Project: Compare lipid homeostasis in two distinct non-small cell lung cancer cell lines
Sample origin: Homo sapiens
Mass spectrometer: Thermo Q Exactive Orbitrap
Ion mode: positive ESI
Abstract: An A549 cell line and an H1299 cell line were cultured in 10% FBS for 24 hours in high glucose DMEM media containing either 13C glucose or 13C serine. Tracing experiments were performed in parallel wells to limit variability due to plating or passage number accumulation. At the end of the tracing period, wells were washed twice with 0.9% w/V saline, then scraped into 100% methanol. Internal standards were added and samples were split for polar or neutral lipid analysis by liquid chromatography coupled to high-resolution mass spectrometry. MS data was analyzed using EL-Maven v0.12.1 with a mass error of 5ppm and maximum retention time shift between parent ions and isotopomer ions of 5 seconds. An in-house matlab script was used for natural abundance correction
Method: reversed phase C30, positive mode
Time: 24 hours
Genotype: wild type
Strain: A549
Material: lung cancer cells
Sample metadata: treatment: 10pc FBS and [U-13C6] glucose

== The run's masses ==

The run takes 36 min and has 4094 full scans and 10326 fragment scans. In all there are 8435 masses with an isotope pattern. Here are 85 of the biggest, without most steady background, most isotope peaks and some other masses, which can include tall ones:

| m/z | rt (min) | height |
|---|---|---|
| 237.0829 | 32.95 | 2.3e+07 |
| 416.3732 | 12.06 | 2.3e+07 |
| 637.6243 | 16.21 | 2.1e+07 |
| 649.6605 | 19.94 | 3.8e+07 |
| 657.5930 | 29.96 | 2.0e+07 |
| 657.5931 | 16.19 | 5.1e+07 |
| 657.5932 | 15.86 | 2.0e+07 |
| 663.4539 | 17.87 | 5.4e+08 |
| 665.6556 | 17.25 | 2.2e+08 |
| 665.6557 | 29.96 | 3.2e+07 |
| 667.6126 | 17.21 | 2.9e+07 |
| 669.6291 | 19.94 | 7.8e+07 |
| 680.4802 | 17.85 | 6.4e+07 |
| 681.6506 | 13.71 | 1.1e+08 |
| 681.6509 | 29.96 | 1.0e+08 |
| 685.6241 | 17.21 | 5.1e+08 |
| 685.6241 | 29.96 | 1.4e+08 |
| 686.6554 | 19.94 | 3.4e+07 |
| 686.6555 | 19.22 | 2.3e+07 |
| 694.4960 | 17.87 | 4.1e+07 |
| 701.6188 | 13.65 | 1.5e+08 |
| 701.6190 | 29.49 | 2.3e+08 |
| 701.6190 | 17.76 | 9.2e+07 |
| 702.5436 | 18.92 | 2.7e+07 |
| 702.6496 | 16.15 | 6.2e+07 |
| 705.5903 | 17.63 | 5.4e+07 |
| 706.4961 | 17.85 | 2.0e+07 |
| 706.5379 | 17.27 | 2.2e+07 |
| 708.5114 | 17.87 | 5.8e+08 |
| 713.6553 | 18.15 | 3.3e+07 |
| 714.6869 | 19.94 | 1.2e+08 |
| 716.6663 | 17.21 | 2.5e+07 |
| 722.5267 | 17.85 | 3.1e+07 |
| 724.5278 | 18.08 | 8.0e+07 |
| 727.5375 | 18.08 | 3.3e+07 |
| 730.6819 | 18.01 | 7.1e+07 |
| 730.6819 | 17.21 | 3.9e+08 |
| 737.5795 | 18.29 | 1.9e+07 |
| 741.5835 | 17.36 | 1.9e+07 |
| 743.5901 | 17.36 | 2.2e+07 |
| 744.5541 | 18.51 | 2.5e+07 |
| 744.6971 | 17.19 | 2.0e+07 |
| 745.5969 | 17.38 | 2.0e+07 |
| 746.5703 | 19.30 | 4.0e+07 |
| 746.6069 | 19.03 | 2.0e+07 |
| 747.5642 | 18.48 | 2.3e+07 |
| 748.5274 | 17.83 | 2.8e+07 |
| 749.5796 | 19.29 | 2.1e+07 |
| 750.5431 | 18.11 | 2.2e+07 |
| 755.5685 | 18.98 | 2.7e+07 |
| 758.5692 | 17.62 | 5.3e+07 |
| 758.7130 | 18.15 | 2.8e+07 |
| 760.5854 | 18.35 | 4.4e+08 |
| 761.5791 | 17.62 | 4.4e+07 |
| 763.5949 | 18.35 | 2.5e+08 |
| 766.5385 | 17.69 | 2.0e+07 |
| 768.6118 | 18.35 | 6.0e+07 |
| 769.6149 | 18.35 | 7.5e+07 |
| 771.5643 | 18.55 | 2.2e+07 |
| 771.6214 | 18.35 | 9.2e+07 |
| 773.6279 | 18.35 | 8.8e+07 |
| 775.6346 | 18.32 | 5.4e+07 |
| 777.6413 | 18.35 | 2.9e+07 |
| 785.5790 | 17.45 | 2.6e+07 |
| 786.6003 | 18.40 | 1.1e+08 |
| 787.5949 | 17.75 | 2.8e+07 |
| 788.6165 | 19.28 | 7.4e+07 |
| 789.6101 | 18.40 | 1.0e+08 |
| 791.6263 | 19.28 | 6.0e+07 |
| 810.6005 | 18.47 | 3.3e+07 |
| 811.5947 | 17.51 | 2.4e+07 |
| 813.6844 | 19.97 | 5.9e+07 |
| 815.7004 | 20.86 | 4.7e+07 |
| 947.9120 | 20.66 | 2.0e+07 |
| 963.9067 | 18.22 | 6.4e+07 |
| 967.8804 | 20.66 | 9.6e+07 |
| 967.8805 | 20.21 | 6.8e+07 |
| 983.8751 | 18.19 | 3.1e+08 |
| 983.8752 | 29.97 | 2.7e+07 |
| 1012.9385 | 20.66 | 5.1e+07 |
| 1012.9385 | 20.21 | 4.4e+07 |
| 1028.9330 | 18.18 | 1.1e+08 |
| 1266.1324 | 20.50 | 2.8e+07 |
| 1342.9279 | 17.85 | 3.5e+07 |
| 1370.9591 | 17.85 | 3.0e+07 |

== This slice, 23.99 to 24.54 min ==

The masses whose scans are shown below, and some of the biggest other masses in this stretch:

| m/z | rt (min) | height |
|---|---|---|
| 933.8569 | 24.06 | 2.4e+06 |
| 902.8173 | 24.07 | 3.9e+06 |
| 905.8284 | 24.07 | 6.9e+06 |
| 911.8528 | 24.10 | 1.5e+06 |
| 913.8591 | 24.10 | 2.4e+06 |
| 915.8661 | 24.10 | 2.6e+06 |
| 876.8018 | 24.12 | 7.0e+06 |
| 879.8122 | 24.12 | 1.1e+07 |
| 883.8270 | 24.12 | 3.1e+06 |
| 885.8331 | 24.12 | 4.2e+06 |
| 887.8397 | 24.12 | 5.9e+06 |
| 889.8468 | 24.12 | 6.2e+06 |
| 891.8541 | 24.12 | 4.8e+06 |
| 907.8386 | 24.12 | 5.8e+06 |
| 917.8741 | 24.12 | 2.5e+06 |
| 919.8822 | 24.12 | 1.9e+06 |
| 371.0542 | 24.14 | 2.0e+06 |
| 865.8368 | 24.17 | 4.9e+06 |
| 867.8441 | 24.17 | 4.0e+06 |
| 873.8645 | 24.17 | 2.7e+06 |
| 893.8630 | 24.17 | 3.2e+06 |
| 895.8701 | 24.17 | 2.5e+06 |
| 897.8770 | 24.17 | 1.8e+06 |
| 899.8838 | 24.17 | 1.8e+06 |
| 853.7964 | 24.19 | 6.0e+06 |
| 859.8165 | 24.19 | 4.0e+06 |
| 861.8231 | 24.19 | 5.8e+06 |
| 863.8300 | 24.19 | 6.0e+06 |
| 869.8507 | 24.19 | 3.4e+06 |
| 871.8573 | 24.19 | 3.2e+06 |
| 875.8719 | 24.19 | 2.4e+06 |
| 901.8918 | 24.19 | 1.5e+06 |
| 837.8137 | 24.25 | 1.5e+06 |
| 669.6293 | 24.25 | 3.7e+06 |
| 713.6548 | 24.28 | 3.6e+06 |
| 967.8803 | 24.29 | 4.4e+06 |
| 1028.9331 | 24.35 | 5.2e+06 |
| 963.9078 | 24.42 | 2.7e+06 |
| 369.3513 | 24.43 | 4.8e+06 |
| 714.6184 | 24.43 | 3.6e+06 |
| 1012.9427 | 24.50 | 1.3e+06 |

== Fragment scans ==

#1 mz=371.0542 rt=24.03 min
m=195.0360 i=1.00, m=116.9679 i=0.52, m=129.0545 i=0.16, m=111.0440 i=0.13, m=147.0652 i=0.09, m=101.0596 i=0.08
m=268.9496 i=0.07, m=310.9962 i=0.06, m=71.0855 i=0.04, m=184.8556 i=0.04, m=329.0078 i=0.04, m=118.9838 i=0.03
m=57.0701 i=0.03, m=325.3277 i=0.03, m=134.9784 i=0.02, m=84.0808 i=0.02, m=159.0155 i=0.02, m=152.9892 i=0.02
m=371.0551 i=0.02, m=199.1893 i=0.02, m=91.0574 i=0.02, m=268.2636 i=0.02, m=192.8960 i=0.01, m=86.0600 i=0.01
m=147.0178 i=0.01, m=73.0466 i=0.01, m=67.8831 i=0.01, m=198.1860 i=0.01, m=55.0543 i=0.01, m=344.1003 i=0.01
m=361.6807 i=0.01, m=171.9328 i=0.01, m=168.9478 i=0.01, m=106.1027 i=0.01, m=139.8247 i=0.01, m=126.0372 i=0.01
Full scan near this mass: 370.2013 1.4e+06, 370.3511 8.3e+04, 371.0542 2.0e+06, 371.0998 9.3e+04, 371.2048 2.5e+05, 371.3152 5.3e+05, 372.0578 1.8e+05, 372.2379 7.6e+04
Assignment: Likely metal adduct ion.

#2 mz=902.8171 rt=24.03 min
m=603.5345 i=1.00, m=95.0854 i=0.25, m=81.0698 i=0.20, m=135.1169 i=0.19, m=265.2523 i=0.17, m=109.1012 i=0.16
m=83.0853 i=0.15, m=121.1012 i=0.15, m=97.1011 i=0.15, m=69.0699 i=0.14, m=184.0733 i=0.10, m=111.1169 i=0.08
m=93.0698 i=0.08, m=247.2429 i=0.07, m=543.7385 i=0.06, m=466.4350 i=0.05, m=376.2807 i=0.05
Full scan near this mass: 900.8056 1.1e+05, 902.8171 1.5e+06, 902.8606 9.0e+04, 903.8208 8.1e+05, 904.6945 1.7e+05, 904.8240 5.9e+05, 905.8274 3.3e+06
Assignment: triacylglycerol; TG 54:3; C57H104O6; [M+NH4]+.
Assigned peaks: m/z 69.0699 C5H9+ | m/z 81.0698 C6H9+ | m/z 83.0853 C6H11+ | m/z 93.0698 C7H9+ | m/z 95.0854 C7H11+ | m/z 97.1011 C7H13+ | m/z 109.1012 C8H13+ | m/z 111.1169 C8H15+ | m/z 121.1012 C9H13+ | m/z 135.1169 C10H15+ | m/z 247.2429 C18H31+ | m/z 265.2523 C18H33O+ | m/z 603.5345 C39H71O4+

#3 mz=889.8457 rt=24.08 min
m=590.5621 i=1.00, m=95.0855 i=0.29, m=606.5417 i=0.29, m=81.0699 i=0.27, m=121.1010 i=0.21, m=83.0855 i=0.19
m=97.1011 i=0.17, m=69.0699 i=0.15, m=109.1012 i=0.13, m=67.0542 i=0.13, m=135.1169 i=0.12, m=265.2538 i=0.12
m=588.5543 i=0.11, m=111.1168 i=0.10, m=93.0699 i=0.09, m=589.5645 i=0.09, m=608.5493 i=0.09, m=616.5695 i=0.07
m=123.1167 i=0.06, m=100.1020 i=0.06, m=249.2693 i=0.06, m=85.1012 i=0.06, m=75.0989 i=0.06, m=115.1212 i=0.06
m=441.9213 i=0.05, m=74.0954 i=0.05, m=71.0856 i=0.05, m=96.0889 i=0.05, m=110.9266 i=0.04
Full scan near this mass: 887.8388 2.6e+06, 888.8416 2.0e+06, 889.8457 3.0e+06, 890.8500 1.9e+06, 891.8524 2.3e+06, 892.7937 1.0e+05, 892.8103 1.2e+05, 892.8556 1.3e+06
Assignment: Small ions: 135.1169 C10H15+, 123.1167 C9H15+, 121.1010 C9H13+, 111.1168 C8H15+, 109.1012 C8H13+, 97.1011 C7H13+, 95.0855 C7H11+, 93.0699 C7H9+, 85.1012 C6H13+, 83.0855 C6H11+, 81.0699 C6H9+, 69.0699 C5H9+, 67.0542 C5H7+.

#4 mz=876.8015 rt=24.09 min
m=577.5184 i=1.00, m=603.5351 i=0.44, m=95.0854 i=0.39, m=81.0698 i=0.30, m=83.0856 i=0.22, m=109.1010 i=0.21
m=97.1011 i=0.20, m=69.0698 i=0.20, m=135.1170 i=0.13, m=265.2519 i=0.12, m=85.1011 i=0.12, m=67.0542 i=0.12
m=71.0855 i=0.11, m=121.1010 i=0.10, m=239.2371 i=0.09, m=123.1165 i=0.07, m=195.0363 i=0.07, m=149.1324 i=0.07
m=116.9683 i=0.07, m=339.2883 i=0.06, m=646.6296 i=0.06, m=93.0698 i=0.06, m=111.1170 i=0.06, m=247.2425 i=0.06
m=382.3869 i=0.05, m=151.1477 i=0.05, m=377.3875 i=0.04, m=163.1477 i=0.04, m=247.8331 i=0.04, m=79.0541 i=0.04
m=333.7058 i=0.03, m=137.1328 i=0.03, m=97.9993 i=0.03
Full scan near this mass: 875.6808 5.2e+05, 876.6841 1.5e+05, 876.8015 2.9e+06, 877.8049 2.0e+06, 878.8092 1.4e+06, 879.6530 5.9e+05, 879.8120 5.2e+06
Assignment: [M+NH4]+ of TG 52:2, C55H102O6 (rule-based lipid annotation).
Assigned peaks: m/z 67.0542 C5H7+ | m/z 69.0698 C5H9+ | m/z 71.0855 C5H11+ | m/z 81.0698 C6H9+ | m/z 83.0856 C6H11+ | m/z 85.1011 C6H13+ | m/z 93.0698 C7H9+ | m/z 95.0854 C7H11+ | m/z 97.1011 C7H13+ | m/z 109.1010 C8H13+ | m/z 111.1170 C8H15+ | m/z 121.1010 C9H13+ | m/z 123.1165 C9H15+ | m/z 135.1170 C10H15+ | m/z 149.1324 C11H17+ | m/z 151.1477 C11H19+ | m/z 239.2371 C16H31O+ | m/z 247.2425 C18H31+ | m/z 265.2519 C18H33O+ | m/z 339.2883 C21H39O3+ | m/z 577.5184 C37H69O4+ | m/z 603.5351 C39H71O4+

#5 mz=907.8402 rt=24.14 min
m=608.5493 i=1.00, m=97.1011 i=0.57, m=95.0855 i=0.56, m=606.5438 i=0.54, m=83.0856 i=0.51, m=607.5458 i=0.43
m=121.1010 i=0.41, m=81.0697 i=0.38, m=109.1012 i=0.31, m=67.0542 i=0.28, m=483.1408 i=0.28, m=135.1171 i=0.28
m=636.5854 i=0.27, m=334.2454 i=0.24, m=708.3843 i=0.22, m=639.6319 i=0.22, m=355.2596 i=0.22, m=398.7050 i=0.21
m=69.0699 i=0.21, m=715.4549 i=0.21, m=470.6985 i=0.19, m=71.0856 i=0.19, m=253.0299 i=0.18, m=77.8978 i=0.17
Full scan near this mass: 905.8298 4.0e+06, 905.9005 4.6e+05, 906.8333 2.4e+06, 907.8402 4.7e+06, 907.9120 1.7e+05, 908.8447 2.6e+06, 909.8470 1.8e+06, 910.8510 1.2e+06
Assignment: Small ions: 135.1171 C10H15+, 121.1010 C9H13+, 109.1012 C8H13+, 97.1011 C7H13+, 95.0855 C7H11+, 83.0856 C6H11+, 81.0697 C6H9+, 71.0856 C5H11+, 69.0699 C5H9+, 67.0542 C5H7+.

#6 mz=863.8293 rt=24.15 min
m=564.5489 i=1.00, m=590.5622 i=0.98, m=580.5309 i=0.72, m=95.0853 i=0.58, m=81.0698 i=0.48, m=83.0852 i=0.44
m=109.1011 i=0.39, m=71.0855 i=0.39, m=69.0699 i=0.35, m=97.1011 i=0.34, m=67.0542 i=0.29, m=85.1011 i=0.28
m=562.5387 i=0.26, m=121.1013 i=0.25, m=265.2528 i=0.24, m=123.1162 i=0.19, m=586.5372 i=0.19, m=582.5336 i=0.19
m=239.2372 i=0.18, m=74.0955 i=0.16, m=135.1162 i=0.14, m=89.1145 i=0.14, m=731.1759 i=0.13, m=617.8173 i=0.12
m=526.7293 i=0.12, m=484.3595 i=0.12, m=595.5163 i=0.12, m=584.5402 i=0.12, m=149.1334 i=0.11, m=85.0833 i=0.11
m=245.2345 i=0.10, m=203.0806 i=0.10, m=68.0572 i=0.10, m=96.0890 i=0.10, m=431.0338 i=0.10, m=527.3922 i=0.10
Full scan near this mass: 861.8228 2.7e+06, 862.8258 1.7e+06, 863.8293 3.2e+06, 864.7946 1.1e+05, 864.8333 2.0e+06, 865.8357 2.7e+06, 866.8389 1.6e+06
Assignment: Small ions: 135.1162 C10H15+, 123.1162 C9H15+, 121.1013 C9H13+, 109.1011 C8H13+, 97.1011 C7H13+, 95.0853 C7H11+, 85.1011 C6H13+, 83.0852 C6H11+, 81.0698 C6H9+, 74.0955 C4H12N+, 71.0855 C5H11+, 69.0699 C5H9+, 67.0542 C5H7+.

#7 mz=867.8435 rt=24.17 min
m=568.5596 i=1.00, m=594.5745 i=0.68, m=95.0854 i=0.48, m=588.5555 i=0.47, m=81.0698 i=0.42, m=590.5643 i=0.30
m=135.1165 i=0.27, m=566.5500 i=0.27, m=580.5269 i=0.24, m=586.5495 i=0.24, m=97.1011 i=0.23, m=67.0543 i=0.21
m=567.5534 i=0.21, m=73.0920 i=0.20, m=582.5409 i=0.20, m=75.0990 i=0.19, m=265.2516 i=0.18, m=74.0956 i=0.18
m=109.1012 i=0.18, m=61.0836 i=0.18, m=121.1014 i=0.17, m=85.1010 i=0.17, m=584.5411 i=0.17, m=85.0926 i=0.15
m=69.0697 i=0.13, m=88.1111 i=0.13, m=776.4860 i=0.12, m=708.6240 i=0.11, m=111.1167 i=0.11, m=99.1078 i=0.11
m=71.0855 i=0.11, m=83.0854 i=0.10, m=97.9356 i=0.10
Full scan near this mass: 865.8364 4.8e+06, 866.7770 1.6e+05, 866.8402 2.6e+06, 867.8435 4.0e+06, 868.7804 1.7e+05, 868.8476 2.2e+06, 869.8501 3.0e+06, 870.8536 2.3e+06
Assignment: Small ions: 135.1165 C10H15+, 121.1014 C9H13+, 111.1167 C8H15+, 109.1012 C8H13+, 97.1011 C7H13+, 95.0854 C7H11+, 88.1111 C5H14N+, 85.1010 C6H13+, 83.0854 C6H11+, 81.0698 C6H9+, 74.0956 C4H12N+, 71.0855 C5H11+, 69.0697 C5H9+, 67.0543 C5H7+.

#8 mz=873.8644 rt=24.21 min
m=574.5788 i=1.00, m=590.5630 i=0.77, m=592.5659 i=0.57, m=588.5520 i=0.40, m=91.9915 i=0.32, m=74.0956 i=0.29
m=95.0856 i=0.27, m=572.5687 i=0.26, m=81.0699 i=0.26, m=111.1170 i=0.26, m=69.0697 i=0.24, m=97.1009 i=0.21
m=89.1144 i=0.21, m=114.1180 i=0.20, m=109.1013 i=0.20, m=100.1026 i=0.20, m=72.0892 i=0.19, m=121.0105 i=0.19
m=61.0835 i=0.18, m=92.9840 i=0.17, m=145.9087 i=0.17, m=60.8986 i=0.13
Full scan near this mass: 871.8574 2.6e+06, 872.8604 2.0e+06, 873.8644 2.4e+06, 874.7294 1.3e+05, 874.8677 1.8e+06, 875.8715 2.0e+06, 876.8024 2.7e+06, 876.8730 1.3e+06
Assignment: Small ions: 111.1170 C8H15+, 109.1013 C8H13+, 97.1009 C7H13+, 95.0856 C7H11+, 81.0699 C6H9+, 74.0956 C4H12N+, 69.0697 C5H9+.

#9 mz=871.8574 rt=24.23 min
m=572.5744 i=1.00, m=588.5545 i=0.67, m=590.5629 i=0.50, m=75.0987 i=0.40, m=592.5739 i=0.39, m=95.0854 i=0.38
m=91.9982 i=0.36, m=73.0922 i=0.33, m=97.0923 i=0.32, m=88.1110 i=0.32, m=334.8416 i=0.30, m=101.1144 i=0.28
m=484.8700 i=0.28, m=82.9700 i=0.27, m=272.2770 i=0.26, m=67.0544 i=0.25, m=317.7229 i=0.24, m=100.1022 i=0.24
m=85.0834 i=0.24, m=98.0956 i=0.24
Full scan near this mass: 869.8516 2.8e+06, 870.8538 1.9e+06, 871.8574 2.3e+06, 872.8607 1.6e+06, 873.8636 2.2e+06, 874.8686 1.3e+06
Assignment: Small ions: 98.0956 C6H12N+, 95.0854 C7H11+, 67.0544 C5H7+.

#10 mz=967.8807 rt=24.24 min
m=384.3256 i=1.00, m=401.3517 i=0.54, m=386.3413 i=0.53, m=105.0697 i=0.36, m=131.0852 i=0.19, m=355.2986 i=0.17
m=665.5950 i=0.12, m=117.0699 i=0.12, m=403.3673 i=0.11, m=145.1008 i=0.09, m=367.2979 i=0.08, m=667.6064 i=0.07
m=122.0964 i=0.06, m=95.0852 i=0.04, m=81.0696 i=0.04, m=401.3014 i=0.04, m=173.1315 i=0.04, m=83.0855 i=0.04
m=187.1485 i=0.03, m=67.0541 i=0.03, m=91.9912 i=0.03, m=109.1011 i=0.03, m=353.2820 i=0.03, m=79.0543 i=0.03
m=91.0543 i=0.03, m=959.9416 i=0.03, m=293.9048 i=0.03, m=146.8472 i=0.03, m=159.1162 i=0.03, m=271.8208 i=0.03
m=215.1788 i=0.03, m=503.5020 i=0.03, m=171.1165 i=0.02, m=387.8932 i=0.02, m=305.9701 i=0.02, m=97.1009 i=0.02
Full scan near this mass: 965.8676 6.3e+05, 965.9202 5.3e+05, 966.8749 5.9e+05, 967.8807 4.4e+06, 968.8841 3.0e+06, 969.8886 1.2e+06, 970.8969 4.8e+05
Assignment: Small ions: 145.1008 C11H13+, 131.0852 C10H11+, 122.0964 C8H12N+, 117.0699 C9H9+, 105.0697 C8H9+.

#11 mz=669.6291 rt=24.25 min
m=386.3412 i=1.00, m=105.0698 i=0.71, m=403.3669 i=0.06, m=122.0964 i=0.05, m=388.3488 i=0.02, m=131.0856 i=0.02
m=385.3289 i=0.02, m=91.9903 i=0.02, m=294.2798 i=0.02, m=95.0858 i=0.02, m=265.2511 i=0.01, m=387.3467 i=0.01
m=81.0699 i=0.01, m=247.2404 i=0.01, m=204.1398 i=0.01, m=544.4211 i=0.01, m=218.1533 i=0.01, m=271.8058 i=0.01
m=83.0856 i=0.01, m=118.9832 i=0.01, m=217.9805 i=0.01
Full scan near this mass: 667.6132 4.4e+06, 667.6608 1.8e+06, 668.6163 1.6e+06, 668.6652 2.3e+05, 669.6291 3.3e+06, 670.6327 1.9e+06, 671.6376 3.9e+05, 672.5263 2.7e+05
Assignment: Tentatively CCCCCCCCCCCCCCCCCC(=O)NCc1cccc(CNC(=O)CCCCCCCCCCCCCCCCC)c1 or a related isomer (C44H80N2O2, [M+H]+).
Assigned peaks: m/z 105.0698 C8H9+ | m/z 122.0964 C8H12N+ | m/z 386.3412 C26H44NO+ | m/z 403.3669 C26H47N2O+

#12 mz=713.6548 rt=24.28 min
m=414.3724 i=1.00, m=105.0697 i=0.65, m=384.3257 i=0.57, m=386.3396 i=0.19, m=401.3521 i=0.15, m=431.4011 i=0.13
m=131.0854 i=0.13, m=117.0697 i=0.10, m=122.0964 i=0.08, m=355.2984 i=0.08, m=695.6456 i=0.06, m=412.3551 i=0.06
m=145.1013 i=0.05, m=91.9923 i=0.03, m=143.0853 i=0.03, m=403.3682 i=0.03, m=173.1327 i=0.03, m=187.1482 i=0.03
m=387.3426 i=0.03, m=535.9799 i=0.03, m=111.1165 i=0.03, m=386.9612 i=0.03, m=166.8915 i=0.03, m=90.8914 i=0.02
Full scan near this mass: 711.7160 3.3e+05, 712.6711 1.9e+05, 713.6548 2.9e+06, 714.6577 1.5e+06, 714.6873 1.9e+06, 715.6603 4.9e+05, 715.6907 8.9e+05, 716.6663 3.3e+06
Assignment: Formula candidates: C46H85N2O3+, score 0.87. If right, neutral C46H84N2O3, [M+H]+. If C46H85N2O3+: peaks explained: 695.6456 C46H83N2O2+, 431.4011 C28H51N2O+, 414.3724 C28H48NO+, 412.3551 C28H46NO+, 401.3521 C26H45N2O+, 386.3396 C26H44NO+, 384.3257 C26H42NO+, 355.2984 C25H39O+, 145.1013 C11H13+, 131.0854 C10H11+, 122.0964 C8H12N+, 117.0697 C9H9+, 105.0697 C8H9+.

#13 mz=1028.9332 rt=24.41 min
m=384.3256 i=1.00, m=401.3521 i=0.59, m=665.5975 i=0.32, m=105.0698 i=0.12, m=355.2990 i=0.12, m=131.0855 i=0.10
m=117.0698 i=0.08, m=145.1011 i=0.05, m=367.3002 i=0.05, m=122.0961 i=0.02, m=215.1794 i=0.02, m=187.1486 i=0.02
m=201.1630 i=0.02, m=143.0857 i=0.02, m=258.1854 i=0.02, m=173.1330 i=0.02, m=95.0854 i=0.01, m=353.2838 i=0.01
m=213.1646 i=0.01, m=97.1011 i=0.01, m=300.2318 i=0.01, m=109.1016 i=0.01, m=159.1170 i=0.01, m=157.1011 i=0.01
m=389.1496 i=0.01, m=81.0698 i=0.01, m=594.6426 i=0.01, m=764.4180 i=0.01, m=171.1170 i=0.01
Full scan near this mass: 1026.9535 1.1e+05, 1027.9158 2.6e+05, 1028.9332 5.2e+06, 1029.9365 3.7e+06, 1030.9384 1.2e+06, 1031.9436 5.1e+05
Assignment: Small ions: 131.0855 C10H11+, 117.0698 C9H9+, 105.0698 C8H9+.

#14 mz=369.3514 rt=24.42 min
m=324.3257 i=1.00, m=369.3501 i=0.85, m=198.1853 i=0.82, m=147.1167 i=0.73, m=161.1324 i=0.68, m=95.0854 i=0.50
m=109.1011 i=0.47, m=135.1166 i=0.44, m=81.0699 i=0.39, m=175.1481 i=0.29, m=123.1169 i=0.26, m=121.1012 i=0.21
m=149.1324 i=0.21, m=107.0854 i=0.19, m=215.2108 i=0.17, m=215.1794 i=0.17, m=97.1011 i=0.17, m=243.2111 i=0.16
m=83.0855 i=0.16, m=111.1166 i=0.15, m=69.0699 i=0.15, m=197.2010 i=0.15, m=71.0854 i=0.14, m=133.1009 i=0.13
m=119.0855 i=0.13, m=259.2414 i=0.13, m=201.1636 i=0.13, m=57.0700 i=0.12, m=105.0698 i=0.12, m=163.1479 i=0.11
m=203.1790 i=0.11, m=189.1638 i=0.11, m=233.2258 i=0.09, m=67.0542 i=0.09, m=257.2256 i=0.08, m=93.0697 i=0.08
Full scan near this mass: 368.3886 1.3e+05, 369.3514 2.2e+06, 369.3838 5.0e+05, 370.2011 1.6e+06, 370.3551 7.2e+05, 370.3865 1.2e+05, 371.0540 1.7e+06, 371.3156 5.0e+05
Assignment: Ion formula C27H45+; adduct and structure open. Class: Steroids and steroid derivatives.
Ranked candidates: Cholesterol, CC(C)CCCC(C)C1CCC2C3CC=C4CC(O)CCC4(C)C3CCC12C as [M+H-H2O]+ 0.29 | 5-beta-cholestan-3-beta,6-beta-diol, CC(C)CCCC(C)C1CCC2C3CC(O)C4CC(O)CCC4(C)C3CCC12C as [M+H-2H2O]+ 0.10 | CC(C)CCCC(C)C1CCC2C3CCC4CC(O)CC(O)C4(C)C3CCC12C as [M+H-2H2O]+ 0.05 | 5beta-cholestane-3alpha,7alpha-diol, CC(C)CCCC(C)C1CCC2C3C(O)CC4CC(O)CCC4(C)C3CCC12C as [M+H-2H2O]+ 0.04 | 5alpha-Hydroxycholesterol, CC(C)CCCC(C)C1CCC2C3CCC4(O)CC(O)CCC4(C)C3CCC12C as [M+H-2H2O]+ 0.03 | not listed 0.49
Assigned peaks: m/z 57.0700 C4H9+ | m/z 67.0542 C5H7+ | m/z 69.0699 C5H9+ | m/z 71.0854 C5H11+ | m/z 81.0699 C6H9+ | m/z 83.0855 C6H11+ | m/z 93.0697 C7H9+ | m/z 95.0854 C7H11+ | m/z 97.1011 C7H13+ | m/z 105.0698 C8H9+ | m/z 107.0854 C8H11+ | m/z 109.1011 C8H13+ | m/z 111.1166 C8H15+ | m/z 119.0855 C9H11+ | m/z 121.1012 C9H13+ | m/z 123.1169 C9H15+ | m/z 133.1009 C10H13+ | m/z 135.1166 C10H15+ | m/z 147.1167 C11H15+ | m/z 149.1324 C11H17+ | m/z 161.1324 C12H17+ | m/z 163.1479 C12H19+ | m/z 175.1481 C13H19+ loss of C14H26 | m/z 189.1638 C14H21+ loss of C13H24 | m/z 201.1636 C15H21+ loss of C12H24 | m/z 203.1790 C15H23+ loss of C12H22 | m/z 215.1794 C16H23+ loss of C11H22 | m/z 233.2258 C17H29+ loss of C10H16 | m/z 243.2111 C18H27+ loss of C9H18 | m/z 257.2256 C19H29+ loss of C8H16 | m/z 259.2414 C19H31+ loss of C8H14 | m/z 369.3501 C27H45+ (precursor)

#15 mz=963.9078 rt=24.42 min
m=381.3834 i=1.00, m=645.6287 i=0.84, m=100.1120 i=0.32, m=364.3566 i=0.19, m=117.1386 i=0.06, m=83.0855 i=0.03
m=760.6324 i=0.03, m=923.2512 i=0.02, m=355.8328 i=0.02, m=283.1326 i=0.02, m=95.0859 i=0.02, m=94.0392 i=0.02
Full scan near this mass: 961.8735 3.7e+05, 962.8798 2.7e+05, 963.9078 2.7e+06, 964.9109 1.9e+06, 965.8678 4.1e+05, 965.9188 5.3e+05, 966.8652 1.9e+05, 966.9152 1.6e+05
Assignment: Small ions: 117.1386 C6H17N2+, 100.1120 C6H14N+.

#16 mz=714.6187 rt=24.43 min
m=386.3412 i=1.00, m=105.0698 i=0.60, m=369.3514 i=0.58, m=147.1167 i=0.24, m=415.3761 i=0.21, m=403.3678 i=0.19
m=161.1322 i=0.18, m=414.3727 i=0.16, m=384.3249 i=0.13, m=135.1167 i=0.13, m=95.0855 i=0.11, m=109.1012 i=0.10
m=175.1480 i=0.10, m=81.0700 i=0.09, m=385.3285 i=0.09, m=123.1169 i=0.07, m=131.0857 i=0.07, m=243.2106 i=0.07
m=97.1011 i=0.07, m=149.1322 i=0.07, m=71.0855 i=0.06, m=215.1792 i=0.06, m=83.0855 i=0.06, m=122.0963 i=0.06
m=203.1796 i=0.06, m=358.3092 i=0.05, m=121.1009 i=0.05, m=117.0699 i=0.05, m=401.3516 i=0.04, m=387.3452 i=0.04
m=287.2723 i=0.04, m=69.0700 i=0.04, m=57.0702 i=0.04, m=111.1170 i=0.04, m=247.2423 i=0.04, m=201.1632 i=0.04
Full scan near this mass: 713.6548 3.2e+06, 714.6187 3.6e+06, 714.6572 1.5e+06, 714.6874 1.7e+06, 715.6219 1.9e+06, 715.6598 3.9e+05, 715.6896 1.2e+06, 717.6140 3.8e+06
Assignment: Ion formula C49H80NO2+; adduct and structure open.
Assigned peaks: m/z 57.0702 C4H9+ | m/z 69.0700 C5H9+ | m/z 71.0855 C5H11+ | m/z 81.0700 C6H9+ | m/z 83.0855 C6H11+ | m/z 95.0855 C7H11+ | m/z 97.1011 C7H13+ | m/z 105.0698 C8H9+ | m/z 109.1012 C8H13+ | m/z 111.1170 C8H15+ | m/z 117.0699 C9H9+ | m/z 121.1009 C9H13+ | m/z 123.1169 C9H15+ | m/z 131.0857 C10H11+ | m/z 135.1167 C10H15+ | m/z 147.1167 C11H15+ | m/z 149.1322 C11H17+ | m/z 161.1322 C12H17+ | m/z 175.1480 C13H19+ | m/z 203.1796 C15H23+ | m/z 215.1792 C16H23+ | m/z 243.2106 C18H27+ | m/z 247.2423 C18H31+ | m/z 287.2723 C21H35+ | m/z 358.3092 C24H40NO+ | m/z 369.3514 C27H45+ | m/z 384.3249 C26H42NO+ | m/z 386.3412 C26H44NO+ | m/z 414.3727 C28H48NO+

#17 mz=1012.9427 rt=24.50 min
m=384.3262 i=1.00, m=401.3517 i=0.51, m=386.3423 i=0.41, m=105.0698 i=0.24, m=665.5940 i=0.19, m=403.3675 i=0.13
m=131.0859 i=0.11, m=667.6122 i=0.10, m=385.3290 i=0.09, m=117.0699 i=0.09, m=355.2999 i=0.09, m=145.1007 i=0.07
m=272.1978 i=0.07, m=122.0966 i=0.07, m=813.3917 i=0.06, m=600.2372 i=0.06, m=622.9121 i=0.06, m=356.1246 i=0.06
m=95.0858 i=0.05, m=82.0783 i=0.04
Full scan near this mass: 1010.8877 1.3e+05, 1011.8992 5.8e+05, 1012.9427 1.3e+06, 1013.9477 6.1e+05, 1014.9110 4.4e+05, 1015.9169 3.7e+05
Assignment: Small ions: 145.1007 C11H13+, 131.0859 C10H11+, 122.0966 C8H12N+, 117.0699 C9H9+, 105.0698 C8H9+.

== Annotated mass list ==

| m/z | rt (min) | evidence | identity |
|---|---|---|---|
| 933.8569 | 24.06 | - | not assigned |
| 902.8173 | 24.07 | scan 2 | TG 54:3, C57H104O6 [M+NH4]+ |
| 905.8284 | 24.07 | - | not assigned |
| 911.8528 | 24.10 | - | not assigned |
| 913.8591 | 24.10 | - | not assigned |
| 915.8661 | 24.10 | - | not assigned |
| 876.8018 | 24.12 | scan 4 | TG 52:2, C55H102O6 [M+NH4]+ |
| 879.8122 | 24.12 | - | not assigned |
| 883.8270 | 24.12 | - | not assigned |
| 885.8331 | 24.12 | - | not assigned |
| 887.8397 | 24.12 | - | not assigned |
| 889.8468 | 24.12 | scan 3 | not assigned |
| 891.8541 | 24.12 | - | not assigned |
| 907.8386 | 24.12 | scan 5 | not assigned |
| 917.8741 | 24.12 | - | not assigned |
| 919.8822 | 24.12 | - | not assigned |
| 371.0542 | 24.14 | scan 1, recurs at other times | probably a metal adduct ion (perhaps background, or a peak's tail) |
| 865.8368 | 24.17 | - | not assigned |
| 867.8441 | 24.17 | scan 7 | not assigned |
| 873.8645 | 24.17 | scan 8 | not assigned |
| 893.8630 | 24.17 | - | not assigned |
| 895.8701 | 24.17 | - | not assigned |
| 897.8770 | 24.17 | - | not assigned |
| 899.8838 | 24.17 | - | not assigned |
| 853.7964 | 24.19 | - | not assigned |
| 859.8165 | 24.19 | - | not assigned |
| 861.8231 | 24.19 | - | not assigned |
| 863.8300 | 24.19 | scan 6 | not assigned |
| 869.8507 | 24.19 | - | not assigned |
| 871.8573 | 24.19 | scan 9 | not assigned |
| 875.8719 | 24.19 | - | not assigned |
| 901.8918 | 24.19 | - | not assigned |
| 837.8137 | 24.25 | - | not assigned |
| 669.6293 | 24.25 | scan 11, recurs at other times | tentatively CCCCCCCCCCCCCCCCCC(=O)NCc1cccc(CNC(=O)CCCCCCCCCCCCCCCCC)c1 or an isomer, C44H80N2O2 [M+H]+, usually a lab contaminant (perhaps background, or a peak's tail) |
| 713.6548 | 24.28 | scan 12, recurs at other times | not assigned (perhaps background, or a peak's tail) |
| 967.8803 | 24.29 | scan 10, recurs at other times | not assigned (perhaps background, or a peak's tail) |
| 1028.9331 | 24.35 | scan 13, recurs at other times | not assigned (perhaps background, or a peak's tail) |
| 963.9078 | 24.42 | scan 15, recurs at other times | not assigned (perhaps background, or a peak's tail) |
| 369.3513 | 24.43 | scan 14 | C27H45+ |
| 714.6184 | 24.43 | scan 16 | C49H80NO2+ |
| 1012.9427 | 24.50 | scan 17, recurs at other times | not assigned (perhaps background, or a peak's tail) |